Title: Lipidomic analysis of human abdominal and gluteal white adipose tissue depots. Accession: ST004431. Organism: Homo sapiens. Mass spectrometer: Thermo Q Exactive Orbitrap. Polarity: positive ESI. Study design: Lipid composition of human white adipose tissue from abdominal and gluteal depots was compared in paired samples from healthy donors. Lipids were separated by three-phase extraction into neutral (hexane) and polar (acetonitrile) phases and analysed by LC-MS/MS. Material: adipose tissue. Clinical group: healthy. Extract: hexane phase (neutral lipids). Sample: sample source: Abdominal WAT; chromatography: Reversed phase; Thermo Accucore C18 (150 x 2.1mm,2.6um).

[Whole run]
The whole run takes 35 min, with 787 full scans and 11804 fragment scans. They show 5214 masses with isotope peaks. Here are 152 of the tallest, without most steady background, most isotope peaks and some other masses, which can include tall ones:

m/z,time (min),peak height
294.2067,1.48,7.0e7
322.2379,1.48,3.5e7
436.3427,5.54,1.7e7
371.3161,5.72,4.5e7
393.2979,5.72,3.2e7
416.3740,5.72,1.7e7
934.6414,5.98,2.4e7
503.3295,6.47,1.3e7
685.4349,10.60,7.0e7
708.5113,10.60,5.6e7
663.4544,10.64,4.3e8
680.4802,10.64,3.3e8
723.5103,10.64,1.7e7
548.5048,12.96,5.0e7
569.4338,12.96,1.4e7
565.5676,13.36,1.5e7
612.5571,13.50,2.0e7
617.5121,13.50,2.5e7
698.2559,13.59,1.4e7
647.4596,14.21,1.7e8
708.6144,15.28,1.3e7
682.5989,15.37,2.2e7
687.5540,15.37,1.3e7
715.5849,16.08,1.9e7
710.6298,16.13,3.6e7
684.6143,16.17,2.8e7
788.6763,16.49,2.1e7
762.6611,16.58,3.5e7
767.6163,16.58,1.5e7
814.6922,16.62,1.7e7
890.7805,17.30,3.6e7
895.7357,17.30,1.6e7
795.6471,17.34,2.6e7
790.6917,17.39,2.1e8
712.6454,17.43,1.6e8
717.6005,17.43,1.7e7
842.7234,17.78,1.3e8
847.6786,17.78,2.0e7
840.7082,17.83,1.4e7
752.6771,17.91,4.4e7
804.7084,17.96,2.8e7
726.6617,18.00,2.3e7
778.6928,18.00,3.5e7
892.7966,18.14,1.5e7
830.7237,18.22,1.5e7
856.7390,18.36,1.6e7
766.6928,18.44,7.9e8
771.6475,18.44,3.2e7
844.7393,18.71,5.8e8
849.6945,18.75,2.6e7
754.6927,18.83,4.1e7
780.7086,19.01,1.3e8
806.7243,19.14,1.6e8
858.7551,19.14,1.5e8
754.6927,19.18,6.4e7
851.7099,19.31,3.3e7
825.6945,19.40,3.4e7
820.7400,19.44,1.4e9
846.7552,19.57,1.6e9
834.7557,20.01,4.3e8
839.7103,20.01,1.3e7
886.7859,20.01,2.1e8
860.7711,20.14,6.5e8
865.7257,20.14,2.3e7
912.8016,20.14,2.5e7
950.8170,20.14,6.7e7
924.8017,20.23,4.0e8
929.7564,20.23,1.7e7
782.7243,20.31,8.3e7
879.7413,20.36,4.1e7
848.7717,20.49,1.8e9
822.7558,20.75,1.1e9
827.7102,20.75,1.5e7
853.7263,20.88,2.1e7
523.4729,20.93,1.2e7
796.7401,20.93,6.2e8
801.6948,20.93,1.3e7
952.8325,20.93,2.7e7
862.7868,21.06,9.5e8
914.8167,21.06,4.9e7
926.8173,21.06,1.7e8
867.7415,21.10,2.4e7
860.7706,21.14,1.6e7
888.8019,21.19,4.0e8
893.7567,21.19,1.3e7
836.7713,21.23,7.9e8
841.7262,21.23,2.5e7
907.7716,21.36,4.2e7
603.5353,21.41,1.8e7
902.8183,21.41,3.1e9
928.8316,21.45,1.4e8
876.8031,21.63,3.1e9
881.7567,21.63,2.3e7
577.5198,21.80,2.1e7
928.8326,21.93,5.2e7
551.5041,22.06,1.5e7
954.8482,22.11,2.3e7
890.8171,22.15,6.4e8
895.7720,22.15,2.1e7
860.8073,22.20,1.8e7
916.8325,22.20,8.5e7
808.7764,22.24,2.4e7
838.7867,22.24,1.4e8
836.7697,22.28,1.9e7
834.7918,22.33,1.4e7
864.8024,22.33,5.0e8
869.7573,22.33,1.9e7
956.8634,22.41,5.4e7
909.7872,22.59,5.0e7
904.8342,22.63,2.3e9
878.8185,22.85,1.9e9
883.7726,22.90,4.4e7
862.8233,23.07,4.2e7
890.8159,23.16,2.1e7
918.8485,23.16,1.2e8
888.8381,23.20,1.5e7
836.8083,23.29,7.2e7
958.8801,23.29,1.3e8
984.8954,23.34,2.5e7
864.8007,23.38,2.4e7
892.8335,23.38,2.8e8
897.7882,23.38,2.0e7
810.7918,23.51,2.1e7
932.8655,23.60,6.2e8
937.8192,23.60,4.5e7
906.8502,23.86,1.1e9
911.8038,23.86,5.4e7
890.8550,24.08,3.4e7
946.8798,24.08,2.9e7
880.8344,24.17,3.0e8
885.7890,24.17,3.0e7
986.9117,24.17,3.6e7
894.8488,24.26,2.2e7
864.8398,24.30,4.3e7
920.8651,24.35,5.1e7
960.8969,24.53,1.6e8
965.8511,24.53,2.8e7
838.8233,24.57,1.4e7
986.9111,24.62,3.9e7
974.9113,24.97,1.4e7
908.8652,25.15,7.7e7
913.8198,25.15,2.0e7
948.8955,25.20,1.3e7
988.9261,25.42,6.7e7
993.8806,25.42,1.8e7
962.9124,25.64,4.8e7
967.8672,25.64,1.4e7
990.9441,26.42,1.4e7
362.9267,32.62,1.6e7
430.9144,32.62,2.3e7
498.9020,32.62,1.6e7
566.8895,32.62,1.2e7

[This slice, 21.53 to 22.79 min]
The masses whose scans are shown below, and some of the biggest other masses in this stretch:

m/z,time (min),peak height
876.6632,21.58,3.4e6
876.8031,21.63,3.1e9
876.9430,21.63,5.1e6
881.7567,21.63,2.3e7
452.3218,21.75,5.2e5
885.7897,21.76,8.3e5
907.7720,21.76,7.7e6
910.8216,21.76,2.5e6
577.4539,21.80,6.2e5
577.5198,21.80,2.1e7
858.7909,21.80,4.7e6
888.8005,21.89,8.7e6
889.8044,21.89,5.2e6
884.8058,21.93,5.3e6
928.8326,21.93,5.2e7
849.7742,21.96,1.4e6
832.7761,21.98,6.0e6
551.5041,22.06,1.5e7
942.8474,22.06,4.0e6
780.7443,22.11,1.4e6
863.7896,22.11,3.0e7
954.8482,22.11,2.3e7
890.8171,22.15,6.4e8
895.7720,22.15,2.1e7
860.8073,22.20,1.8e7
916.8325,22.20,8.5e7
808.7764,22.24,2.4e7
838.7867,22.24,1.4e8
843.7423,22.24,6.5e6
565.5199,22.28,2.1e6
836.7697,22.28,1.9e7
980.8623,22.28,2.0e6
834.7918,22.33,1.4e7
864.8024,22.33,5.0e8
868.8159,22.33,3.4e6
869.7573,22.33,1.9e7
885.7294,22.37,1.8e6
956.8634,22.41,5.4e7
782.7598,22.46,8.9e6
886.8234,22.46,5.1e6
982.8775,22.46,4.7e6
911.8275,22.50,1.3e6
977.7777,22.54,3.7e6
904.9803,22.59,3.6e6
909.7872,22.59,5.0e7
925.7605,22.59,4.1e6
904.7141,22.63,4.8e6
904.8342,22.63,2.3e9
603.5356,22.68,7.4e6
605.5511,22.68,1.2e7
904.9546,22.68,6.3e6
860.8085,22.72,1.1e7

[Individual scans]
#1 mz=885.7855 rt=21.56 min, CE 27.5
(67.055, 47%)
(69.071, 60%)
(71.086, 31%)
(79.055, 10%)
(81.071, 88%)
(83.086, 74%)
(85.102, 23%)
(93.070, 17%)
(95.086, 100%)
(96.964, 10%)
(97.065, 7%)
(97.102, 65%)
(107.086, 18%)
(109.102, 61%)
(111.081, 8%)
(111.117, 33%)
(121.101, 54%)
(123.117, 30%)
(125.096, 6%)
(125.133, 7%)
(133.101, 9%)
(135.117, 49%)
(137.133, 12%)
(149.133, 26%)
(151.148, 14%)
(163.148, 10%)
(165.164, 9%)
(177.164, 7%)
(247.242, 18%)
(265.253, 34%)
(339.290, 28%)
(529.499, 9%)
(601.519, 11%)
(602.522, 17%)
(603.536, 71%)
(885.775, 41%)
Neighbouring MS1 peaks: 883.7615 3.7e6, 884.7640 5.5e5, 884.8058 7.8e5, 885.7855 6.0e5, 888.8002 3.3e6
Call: By mass alone: 163.148 C12H19+, 151.148 C11H19+, 149.133 C11H17+, 137.133 C10H17+, 133.101 C10H13+, 125.133 C9H17+, 125.096 C8H13O+, 111.117 C8H15+, 111.081 C7H11O+, 109.102 C8H13+, 107.086 C8H11+, 97.102 C7H13+, 97.065 C6H9O+, 95.086 C7H11+, 93.070 C7H9+, 85.102 C6H13+, 83.086 C6H11+, 81.071 C6H9+, 79.055 C6H7+, 71.086 C5H11+, 69.071 C5H9+, 67.055 C5H7+. Formula: undetermined. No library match.

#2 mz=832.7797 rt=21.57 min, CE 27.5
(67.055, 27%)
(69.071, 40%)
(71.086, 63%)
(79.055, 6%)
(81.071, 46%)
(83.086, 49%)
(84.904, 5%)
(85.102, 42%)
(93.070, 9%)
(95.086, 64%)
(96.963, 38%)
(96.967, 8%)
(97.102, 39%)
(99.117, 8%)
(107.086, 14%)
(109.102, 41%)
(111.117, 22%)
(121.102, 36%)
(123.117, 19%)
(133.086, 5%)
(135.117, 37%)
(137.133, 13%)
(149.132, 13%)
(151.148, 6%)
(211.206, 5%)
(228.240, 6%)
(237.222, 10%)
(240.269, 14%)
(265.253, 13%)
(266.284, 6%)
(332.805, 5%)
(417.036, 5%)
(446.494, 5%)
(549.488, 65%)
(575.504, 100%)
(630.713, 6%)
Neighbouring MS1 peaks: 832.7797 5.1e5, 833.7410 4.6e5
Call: The ion is C53H102NO5+. Estimated probability 0.92.
Peaks: 67.055 C5H7+ | 69.071 C5H9+ | 71.086 C5H11+ | 79.055 C6H7+ | 81.071 C6H9+ | 83.086 C6H11+ | 85.102 C6H13+ | 93.070 C7H9+ | 95.086 C7H11+ | 97.102 C7H13+ | 99.117 C7H15+ | 107.086 C8H11+ | 109.102 C8H13+ | 111.117 C8H15+ | 137.133 C10H17+ | 149.132 C11H17+ | 151.148 C11H19+ | 237.222 C16H29O+ | 240.269 C16H34N+

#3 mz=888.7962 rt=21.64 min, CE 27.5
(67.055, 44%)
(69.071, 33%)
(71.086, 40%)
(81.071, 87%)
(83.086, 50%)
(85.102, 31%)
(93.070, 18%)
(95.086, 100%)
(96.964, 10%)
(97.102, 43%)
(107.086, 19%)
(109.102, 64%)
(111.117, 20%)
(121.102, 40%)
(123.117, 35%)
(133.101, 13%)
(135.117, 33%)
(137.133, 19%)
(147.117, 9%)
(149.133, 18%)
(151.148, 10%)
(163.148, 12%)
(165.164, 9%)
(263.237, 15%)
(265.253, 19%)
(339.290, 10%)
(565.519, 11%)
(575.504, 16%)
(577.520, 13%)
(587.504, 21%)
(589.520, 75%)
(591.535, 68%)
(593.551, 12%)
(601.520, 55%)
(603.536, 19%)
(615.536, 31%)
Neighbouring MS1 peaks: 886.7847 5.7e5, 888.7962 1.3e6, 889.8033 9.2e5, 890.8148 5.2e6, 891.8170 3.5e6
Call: Tentative composition C56H104NO6+.

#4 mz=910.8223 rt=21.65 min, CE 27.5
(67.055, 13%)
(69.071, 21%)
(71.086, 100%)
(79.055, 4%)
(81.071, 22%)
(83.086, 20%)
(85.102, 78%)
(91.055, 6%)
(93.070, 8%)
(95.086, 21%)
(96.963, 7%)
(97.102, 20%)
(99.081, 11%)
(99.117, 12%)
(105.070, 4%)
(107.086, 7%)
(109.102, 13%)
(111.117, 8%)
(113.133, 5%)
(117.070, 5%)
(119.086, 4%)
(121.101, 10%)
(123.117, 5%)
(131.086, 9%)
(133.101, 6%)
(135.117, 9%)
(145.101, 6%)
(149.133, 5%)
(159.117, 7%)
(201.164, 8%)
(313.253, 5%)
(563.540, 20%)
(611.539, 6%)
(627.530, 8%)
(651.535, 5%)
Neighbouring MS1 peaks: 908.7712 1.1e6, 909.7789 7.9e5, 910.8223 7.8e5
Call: Tentative composition C59H108NO5+. Estimated probability 0.52.
Peaks: 67.055 C5H7+ | 69.071 C5H9+ | 71.086 C5H11+ | 79.055 C6H7+ | 81.071 C6H9+ | 83.086 C6H11+ | 85.102 C6H13+ | 91.055 C7H7+ | 93.070 C7H9+ | 95.086 C7H11+ | 97.102 C7H13+ | 99.081 C6H11O+ | 99.117 C7H15+ | 105.070 C8H9+ | 107.086 C8H11+ | 109.102 C8H13+ | 111.117 C8H15+ | 113.133 C8H17+ | 117.070 C9H9+ | 119.086 C9H11+ | 131.086 C10H11+ | 133.101 C10H13+ | 145.101 C11H13+ | 149.133 C11H17+ | 159.117 C12H15+ | 201.164 C15H21+ | 313.253 C22H33O+ | 563.540 C37H71O3+

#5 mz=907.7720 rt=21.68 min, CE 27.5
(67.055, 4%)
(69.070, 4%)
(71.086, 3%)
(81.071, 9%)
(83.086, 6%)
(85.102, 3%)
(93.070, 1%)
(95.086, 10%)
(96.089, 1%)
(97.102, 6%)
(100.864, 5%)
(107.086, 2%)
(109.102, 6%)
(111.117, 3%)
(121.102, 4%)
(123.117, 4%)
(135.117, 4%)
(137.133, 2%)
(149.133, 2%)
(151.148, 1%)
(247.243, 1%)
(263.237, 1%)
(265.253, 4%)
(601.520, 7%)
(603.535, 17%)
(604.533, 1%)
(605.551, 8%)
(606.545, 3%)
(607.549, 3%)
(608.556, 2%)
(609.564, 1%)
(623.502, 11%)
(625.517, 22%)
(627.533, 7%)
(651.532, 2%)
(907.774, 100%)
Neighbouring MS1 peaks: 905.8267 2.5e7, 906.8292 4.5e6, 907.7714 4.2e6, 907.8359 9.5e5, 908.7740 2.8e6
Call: Tentative composition C57H104NaO6+.
Peaks: 67.055 C5H7+ | 69.070 C5H9+ | 71.086 C5H11+ | 81.071 C6H9+ | 83.086 C6H11+ | 85.102 C6H13+ | 93.070 C7H9+ | 95.086 C7H11+ | 97.102 C7H13+ | 107.086 C8H11+ | 109.102 C8H13+ | 111.117 C8H15+ | 137.133 C10H17+ | 149.133 C11H17+ | 151.148 C11H19+ | 247.243 C18H31+ | 263.237 C18H31O+ | 265.253 C18H33O+ | 601.520 C37H70NaO4+ | 605.551 C37H74NaO4+ | 607.549 C42H71O2+ | 608.556 C42H72O2+• | 609.564 C42H73O2+ | 623.502 C39H68NaO4+ | 625.517 C39H70NaO4+ | 627.533 C39H72NaO4+ | 907.774 precursor

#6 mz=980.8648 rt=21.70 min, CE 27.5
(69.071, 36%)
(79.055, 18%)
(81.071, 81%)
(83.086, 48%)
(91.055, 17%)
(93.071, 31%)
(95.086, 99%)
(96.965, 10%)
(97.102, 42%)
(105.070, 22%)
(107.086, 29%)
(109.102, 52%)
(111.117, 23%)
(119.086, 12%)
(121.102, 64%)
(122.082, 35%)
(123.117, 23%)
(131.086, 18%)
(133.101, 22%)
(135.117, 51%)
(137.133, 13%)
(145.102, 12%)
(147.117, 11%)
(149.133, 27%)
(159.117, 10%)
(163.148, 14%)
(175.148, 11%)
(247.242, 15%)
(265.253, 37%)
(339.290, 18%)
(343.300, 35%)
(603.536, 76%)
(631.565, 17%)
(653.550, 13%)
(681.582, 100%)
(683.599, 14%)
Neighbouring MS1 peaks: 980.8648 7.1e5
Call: The ion is C63H114NO6+. Estimated probability 1.00.
Peaks: 69.071 C5H9+ | 79.055 C6H7+ | 81.071 C6H9+ | 83.086 C6H11+ | 91.055 C7H7+ | 93.071 C7H9+ | 95.086 C7H11+ | 97.102 C7H13+ | 105.070 C8H9+ | 107.086 C8H11+ | 109.102 C8H13+ | 111.117 C8H15+ | 119.086 C9H11+ | 131.086 C10H11+ | 133.101 C10H13+ | 137.133 C10H17+ | 145.102 C11H13+ | 147.117 C11H15+ | 149.133 C11H17+ | 159.117 C12H15+ | 163.148 C12H19+ | 175.148 C13H19+ | 247.242 C18H31+ | 265.253 C18H33O+ | 339.290 C21H39O3+ | 343.300 C24H39O+ | 603.536 C39H71O4+ | 681.582 C45H77O4+ | 683.599 C45H79O4+

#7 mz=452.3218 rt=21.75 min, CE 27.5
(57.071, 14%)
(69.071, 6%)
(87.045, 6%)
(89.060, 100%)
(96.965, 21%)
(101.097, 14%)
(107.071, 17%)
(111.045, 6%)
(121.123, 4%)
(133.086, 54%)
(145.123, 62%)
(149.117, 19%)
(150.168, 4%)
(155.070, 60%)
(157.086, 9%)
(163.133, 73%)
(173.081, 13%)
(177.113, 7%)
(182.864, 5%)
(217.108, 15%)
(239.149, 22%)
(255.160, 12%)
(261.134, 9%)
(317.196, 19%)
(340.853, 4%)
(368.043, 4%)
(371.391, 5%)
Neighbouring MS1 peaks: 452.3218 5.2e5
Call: Likely Bis[2-(2-butoxyethoxy)ethyl] hexandioate, CCCCOCCOCCOC(=O)CCCCC(=O)OCCOCCOCCCC (C22H42O8, [M+NH4]+). Estimated probability 0.72.
Structure candidates for C22H42O8 [M+NH4]+, most likely first: 72% Bis[2-(2-butoxyethoxy)ethyl] hexandioate, CCCCOCCOCCOC(=O)CCCCC(=O)OCCOCCOCCCC | 28% other
Peaks: 57.071 C4H9+ | 69.071 C5H9+ | 87.045 C4H7O2+ | 89.060 C4H9O2+ | 101.097 C6H13O+ | 107.071 C4H11O3+ | 111.045 C6H7O2+ | 133.086 C6H13O3+ | 145.123 C8H17O2+ | 149.117 C7H17O3+ | 155.070 C8H11O3+ | 157.086 C8H13O3+ | 163.133 C8H19O3+ | 173.081 C8H13O4+ | 177.113 C8H17O4+ | 217.108 C10H17O5+

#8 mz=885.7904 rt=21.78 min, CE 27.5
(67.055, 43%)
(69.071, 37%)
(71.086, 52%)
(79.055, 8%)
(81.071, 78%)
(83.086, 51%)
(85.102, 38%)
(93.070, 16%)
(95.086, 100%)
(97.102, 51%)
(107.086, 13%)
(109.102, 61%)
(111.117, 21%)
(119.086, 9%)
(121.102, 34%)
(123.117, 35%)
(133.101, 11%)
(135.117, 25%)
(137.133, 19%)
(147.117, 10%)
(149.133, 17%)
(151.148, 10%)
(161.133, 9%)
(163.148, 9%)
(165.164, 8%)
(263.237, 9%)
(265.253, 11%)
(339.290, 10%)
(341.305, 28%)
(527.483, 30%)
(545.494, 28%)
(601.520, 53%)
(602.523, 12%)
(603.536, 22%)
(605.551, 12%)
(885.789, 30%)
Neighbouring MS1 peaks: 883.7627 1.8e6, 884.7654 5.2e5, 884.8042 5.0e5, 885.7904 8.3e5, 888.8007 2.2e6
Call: C57H104O6, [M+H]+: TG 54:3 or an isomer (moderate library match). Sum composition; the individual chains are not resolved.
Peaks: 67.055 C5H7+ | 69.071 C5H9+ | 81.071 C6H9+ | 83.086 C6H11+ | 95.086 C7H11+ | 97.102 C7H13+ | 109.102 C8H13+ | 111.117 C8H15+ | 149.133 C11H17+ | 265.253 C18H33O+ | 603.536 C39H71O4+ | 885.789 precursor

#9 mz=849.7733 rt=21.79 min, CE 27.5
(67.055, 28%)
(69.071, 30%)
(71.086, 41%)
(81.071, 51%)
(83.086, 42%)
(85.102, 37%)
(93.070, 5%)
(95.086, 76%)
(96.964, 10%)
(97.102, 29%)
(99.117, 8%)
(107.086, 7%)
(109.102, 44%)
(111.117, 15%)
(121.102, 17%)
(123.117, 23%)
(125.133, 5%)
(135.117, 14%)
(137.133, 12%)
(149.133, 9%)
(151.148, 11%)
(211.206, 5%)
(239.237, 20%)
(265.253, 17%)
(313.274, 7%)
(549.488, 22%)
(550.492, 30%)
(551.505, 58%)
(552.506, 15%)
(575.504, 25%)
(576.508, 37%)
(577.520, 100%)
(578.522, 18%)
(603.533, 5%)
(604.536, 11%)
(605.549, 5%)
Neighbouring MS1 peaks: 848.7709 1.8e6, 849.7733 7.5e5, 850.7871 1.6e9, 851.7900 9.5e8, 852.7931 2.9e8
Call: Tentative composition C53H102NO6+. The spectrum may be mixed.

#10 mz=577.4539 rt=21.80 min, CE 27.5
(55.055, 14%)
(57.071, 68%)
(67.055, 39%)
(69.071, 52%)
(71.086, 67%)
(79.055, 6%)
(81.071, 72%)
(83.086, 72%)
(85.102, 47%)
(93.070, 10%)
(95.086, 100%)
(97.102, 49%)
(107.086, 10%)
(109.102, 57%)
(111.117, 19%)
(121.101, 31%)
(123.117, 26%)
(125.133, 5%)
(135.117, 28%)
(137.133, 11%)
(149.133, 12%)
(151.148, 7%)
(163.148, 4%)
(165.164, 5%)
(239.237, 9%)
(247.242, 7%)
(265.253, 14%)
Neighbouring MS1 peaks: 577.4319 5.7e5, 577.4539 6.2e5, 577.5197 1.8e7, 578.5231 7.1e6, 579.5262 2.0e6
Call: By mass alone: 165.164 C12H21+, 151.148 C11H19+, 149.133 C11H17+, 137.133 C10H17+, 111.117 C8H15+, 109.102 C8H13+, 107.086 C8H11+, 97.102 C7H13+, 95.086 C7H11+, 93.070 C7H9+, 85.102 C6H13+, 83.086 C6H11+, 81.071 C6H9+, 79.055 C6H7+, 71.086 C5H11+, 69.071 C5H9+, 67.055 C5H7+, 57.071 C4H9+, 55.055 C4H7+. Formula: undetermined. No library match. The spectrum may be mixed.

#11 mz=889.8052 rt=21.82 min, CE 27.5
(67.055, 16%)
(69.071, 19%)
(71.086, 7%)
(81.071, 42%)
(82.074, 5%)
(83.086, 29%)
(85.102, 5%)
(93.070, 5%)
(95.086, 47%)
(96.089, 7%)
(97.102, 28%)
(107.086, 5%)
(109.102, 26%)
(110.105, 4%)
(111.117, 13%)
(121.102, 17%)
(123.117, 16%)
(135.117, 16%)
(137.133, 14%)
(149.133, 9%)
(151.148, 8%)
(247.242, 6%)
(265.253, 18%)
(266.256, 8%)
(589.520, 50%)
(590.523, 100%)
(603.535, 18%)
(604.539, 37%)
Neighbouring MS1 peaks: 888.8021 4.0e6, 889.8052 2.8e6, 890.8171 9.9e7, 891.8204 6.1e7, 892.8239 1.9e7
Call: The ion is C56H106NO6+. What was isolated is the M+1 isotope of that ion. Estimated probability 0.98.

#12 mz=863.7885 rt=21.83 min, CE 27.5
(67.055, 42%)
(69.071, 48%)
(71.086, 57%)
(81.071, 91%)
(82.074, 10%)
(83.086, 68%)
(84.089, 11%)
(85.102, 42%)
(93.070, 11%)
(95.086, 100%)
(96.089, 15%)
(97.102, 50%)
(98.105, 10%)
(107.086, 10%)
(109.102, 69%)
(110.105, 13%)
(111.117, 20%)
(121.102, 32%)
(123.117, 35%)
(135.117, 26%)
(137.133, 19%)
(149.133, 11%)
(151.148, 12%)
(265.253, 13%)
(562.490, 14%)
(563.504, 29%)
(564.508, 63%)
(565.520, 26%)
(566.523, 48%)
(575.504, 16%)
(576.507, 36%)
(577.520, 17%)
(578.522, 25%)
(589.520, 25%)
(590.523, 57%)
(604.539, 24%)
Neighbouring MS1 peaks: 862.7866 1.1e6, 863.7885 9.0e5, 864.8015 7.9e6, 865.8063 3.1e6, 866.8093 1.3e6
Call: Tentative composition C54H104NO6+.

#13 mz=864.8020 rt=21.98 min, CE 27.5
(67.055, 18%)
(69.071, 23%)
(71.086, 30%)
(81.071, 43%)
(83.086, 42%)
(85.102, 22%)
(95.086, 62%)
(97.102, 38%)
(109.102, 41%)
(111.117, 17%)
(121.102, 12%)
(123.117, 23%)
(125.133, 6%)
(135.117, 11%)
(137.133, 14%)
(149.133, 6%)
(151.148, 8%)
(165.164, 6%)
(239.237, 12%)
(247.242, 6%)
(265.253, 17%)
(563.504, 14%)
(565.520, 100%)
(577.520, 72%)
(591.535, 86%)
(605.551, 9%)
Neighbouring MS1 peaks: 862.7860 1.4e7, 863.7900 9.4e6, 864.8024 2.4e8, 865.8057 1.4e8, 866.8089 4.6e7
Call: [M+NH4]+ of TG 51:1, C54H102O6 (rule-based lipid annotation). Sum composition; the individual chains are not resolved.
Peaks: 67.055 C5H7+ | 69.071 C5H9+ | 71.086 C5H11+ | 81.071 C6H9+ | 83.086 C6H11+ | 85.102 C6H13+ | 95.086 C7H11+ | 97.102 C7H13+ | 109.102 C8H13+ | 111.117 C8H15+ | 125.133 C9H17+ | 137.133 C10H17+ | 149.133 C11H17+ | 151.148 C11H19+ | 165.164 C12H21+ | 239.237 C16H31O+ | 247.242 C18H31+ | 265.253 C18H33O+ | 563.504 C36H67O4+ | 565.520 C36H69O4+ | 577.520 C37H69O4+ | 591.535 C38H71O4+ | 605.551 C39H73O4+

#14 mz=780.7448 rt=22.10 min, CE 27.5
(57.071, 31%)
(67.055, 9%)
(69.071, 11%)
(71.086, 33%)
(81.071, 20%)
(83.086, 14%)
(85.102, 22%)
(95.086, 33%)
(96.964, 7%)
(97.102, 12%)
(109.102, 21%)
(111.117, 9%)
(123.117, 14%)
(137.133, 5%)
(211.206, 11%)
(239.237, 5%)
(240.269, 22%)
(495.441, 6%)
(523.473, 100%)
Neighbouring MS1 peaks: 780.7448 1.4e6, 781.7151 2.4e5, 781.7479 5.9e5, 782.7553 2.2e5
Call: The ion is C49H98NO5+. Estimated probability 0.94.
Peaks: 57.071 C4H9+ | 67.055 C5H7+ | 69.071 C5H9+ | 71.086 C5H11+ | 81.071 C6H9+ | 83.086 C6H11+ | 85.102 C6H13+ | 95.086 C7H11+ | 97.102 C7H13+ | 109.102 C8H13+ | 111.117 C8H15+ | 137.133 C10H17+ | 211.206 C14H27O+ | 239.237 C16H31O+ | 240.269 C16H34N+ | 523.473 C33H63O4+

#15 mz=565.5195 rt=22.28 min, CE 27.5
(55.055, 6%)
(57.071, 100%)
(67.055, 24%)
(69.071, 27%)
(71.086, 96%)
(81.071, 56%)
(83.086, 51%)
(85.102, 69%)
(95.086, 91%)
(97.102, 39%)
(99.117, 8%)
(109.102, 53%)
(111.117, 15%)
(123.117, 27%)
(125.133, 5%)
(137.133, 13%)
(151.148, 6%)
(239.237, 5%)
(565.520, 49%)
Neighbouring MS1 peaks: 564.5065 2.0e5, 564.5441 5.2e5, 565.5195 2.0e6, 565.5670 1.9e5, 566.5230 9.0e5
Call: This mass peaks at the same time as that of scan 13, which has this ion among its fragments, so it may be a piece broken off in the ion source. From this scan alone: The ion is C36H69O4+. Estimated probability 0.93. Class: Glycerolipids.
Peaks: 55.055 C4H7+ | 57.071 C4H9+ | 67.055 C5H7+ | 69.071 C5H9+ | 71.086 C5H11+ | 81.071 C6H9+ | 83.086 C6H11+ | 85.102 C6H13+ | 95.086 C7H11+ | 97.102 C7H13+ | 99.117 C7H15+ | 109.102 C8H13+ | 111.117 C8H15+ | 125.133 C9H17+ | 137.133 C10H17+ | 151.148 C11H19+ | 239.237 C16H31O+ | 565.520 precursor

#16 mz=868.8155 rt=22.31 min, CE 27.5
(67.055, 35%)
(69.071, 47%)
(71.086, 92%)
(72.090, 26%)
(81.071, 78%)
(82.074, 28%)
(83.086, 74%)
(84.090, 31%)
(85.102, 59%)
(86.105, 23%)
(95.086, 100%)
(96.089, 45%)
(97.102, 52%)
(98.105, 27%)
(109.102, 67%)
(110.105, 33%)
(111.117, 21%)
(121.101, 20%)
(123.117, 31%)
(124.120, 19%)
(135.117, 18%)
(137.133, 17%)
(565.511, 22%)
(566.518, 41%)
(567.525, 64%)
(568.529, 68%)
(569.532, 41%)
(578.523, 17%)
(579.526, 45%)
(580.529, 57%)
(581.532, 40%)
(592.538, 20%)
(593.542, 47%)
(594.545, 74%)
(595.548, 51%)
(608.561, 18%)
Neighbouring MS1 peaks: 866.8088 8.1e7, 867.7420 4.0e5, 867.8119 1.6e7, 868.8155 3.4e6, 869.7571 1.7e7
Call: Tentative composition C57H106NO4+. This ion alone may not settle the call. Estimated probability 0.64.
Peaks: 67.055 C5H7+ | 69.071 C5H9+ | 71.086 C5H11+ | 81.071 C6H9+ | 83.086 C6H11+ | 85.102 C6H13+ | 95.086 C7H11+ | 97.102 C7H13+ | 109.102 C8H13+ | 111.117 C8H15+ | 137.133 C10H17+ | 566.518 C35H68NO4+ | 569.532 C39H69O2+ | 581.532 C40H69O2+ | 595.548 C41H71O2+

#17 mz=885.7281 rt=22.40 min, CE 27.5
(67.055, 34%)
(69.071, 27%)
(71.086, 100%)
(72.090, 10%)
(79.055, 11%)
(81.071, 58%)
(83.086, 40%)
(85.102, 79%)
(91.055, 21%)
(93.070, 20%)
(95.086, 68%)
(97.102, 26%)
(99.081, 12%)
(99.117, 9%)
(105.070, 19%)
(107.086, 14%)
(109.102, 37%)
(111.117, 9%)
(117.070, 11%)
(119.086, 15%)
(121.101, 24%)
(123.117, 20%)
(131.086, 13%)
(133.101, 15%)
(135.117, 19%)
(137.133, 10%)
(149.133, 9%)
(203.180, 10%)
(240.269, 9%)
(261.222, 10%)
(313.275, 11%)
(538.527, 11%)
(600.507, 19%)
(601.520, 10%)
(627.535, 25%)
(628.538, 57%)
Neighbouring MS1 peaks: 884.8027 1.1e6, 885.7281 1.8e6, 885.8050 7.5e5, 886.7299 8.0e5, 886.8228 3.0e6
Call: This mass peaks at the same time as that of scan 13, and together they fit one molecule, C54H102O6, as [M+NH4]+ there and [M+K]+ here. So this ion is probably C54H102KO6+.
Peaks: 67.055 C5H7+ | 69.071 C5H9+ | 71.086 C5H11+ | 79.055 C6H7+ | 81.071 C6H9+ | 83.086 C6H11+ | 85.102 C6H13+ | 91.055 C7H7+ | 93.070 C7H9+ | 95.086 C7H11+ | 97.102 C7H13+ | 99.081 C6H11O+ | 99.117 C7H15+ | 105.070 C8H9+ | 107.086 C8H11+ | 109.102 C8H13+ | 111.117 C8H15+ | 117.070 C9H9+ | 119.086 C9H11+ | 131.086 C10H11+ | 133.101 C10H13+ | 137.133 C10H17+ | 149.133 C11H17+ | 203.180 C15H23+ | 261.222 C18H29O+ | 313.275 C19H37O3+ | 601.520 C39H69O4+

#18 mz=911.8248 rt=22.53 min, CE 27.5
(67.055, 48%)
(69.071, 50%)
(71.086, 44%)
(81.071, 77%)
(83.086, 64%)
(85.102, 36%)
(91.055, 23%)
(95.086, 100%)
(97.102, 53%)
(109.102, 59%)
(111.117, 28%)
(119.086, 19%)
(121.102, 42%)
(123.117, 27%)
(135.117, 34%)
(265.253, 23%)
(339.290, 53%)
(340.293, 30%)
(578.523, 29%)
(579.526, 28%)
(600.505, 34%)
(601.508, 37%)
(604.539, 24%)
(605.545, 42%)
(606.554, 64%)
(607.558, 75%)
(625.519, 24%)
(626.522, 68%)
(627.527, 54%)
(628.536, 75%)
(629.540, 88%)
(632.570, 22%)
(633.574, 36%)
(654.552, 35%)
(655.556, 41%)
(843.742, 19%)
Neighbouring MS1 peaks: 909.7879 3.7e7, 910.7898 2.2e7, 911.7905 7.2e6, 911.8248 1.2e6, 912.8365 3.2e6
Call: By mass alone: 119.086 C9H11+, 111.117 C8H15+, 109.102 C8H13+, 97.102 C7H13+, 95.086 C7H11+, 91.055 C7H7+, 85.102 C6H13+, 83.086 C6H11+, 81.071 C6H9+, 71.086 C5H11+, 69.071 C5H9+, 67.055 C5H7+. Often a marker: 91.055 (benzyl or tropylium); isomers are possible. Formula: undetermined. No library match. The spectrum may be mixed.

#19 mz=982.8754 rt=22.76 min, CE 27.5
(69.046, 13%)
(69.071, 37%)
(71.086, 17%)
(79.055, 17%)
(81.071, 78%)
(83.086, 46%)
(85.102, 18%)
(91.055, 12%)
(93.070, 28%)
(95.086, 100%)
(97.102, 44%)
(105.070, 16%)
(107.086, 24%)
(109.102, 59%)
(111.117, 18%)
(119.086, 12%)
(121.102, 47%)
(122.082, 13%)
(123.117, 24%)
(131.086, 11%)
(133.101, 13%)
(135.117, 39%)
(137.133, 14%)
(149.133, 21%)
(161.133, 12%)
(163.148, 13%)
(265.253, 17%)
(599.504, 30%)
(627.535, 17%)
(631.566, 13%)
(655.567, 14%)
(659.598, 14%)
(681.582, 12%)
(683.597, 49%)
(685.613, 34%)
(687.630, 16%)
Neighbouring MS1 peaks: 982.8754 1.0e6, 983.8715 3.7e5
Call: Tentative composition C63H116NO6+.
Peaks: 69.071 C5H9+ | 71.086 C5H11+ | 79.055 C6H7+ | 81.071 C6H9+ | 83.086 C6H11+ | 85.102 C6H13+ | 91.055 C7H7+ | 93.070 C7H9+ | 95.086 C7H11+ | 97.102 C7H13+ | 105.070 C8H9+ | 107.086 C8H11+ | 109.102 C8H13+ | 111.117 C8H15+ | 119.086 C9H11+ | 131.086 C10H11+ | 133.101 C10H13+ | 137.133 C10H17+ | 149.133 C11H17+ | 161.133 C12H17+ | 163.148 C12H19+ | 599.504 C39H67O4+ | 687.630 C45H83O4+

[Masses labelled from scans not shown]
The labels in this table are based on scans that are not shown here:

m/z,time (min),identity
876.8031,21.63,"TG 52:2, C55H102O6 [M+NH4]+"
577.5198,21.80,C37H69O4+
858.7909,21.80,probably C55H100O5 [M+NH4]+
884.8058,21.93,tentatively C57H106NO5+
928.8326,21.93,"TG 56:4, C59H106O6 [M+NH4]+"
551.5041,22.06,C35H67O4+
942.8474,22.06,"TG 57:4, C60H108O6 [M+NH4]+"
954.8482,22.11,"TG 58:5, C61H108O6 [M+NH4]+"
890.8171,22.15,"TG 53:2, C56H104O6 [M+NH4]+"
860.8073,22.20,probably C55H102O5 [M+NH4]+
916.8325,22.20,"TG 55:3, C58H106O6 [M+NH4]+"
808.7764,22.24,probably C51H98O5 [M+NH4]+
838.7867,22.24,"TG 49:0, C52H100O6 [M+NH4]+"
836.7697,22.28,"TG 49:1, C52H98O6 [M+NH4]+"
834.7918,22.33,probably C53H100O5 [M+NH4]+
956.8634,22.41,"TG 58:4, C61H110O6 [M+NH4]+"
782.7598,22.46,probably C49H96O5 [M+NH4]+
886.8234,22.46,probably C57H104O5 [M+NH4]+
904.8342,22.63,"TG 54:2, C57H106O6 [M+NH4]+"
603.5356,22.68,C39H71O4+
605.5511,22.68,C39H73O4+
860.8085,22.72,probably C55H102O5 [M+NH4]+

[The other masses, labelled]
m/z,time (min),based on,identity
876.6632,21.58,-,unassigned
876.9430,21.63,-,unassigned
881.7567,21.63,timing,probably [M+Na]+ of the molecule that gives 876.8031 (TG 52:2)
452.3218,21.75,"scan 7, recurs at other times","likely Bis[2-(2-butoxyethoxy)ethyl] hexandioate, C22H42O8 [M+NH4]+, usually a lab contaminant (perhaps background, or a peak's tail)"
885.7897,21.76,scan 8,"tentatively TG 54:3 or an isomer, C57H104O6 [M+H]+"
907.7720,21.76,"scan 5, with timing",probably [M+Na]+ of the molecule that gives 885.7897 (tentatively TG 54:3 or an isomer)
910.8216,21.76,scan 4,tentatively C59H108NO5+
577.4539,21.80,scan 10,unassigned
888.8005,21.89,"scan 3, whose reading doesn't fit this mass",unassigned
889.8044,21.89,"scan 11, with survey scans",probably an isotope peak of 888.8005
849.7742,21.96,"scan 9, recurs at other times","perhaps an isotope peak of C53H102NO6+ (perhaps background, or a peak's tail)"
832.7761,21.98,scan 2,C53H102NO5+
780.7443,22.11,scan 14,C49H98NO5+
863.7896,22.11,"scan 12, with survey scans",probably an isotope peak of 862.7856
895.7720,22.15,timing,probably [M+Na]+ of the molecule that gives 890.8171 (TG 53:2)
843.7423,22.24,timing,probably [M+Na]+ of the molecule that gives 838.7867 (TG 49:0)
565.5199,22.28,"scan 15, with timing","C36H69O4+, probably an in-source fragment of the molecule that gives 864.8024 (TG 51:1)"
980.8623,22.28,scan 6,C63H114NO6+
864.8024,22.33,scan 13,"TG 51:1, C54H102O6 [M+NH4]+"
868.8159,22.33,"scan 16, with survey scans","probably an isotope peak of 864.8024, and not the ion that its scan alone suggests"
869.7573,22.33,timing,probably [M+Na]+ of the molecule that gives 864.8024 (TG 51:1)
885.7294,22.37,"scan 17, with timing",probably [M+K]+ of the molecule that gives 864.8024 (TG 51:1)
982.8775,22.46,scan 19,tentatively C63H116NO6+
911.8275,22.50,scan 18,unassigned
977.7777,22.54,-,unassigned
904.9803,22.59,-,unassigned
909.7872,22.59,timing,probably [M+Na]+ of the molecule that gives 904.8342 (TG 54:2)
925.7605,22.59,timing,probably [M+K]+ of the molecule that gives 904.8342 (TG 54:2)
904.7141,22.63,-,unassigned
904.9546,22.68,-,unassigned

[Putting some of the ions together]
- At 21.63 min, 2 masses probably come from one molecule, TG 52:2 (C55H102O6): 876.8031 [M+NH4]+ and 881.7567 [M+Na]+.
- At 21.76 min, 2 masses probably come from one molecule, tentatively TG 54:3 or an isomer (C57H104O6): 885.7897 [M+H]+ and 907.7720 [M+Na]+.
- At 22.15 min, 2 masses probably come from one molecule, TG 53:2 (C56H104O6): 890.8171 [M+NH4]+ and 895.7720 [M+Na]+.
- At 22.24 min, 2 masses probably come from one molecule, TG 49:0 (C52H100O6): 838.7867 [M+NH4]+ and 843.7423 [M+Na]+.
- At 22.33 min, 4 masses probably come from one molecule, TG 51:1 (C54H102O6): 864.8024 [M+NH4]+, 869.7573 [M+Na]+, 885.7294 [M+K]+ and 565.5199 fragment.
- At 22.63 min, 3 masses probably come from one molecule, TG 54:2 (C57H106O6): 904.8342 [M+NH4]+, 909.7872 [M+Na]+ and 925.7605 [M+K]+.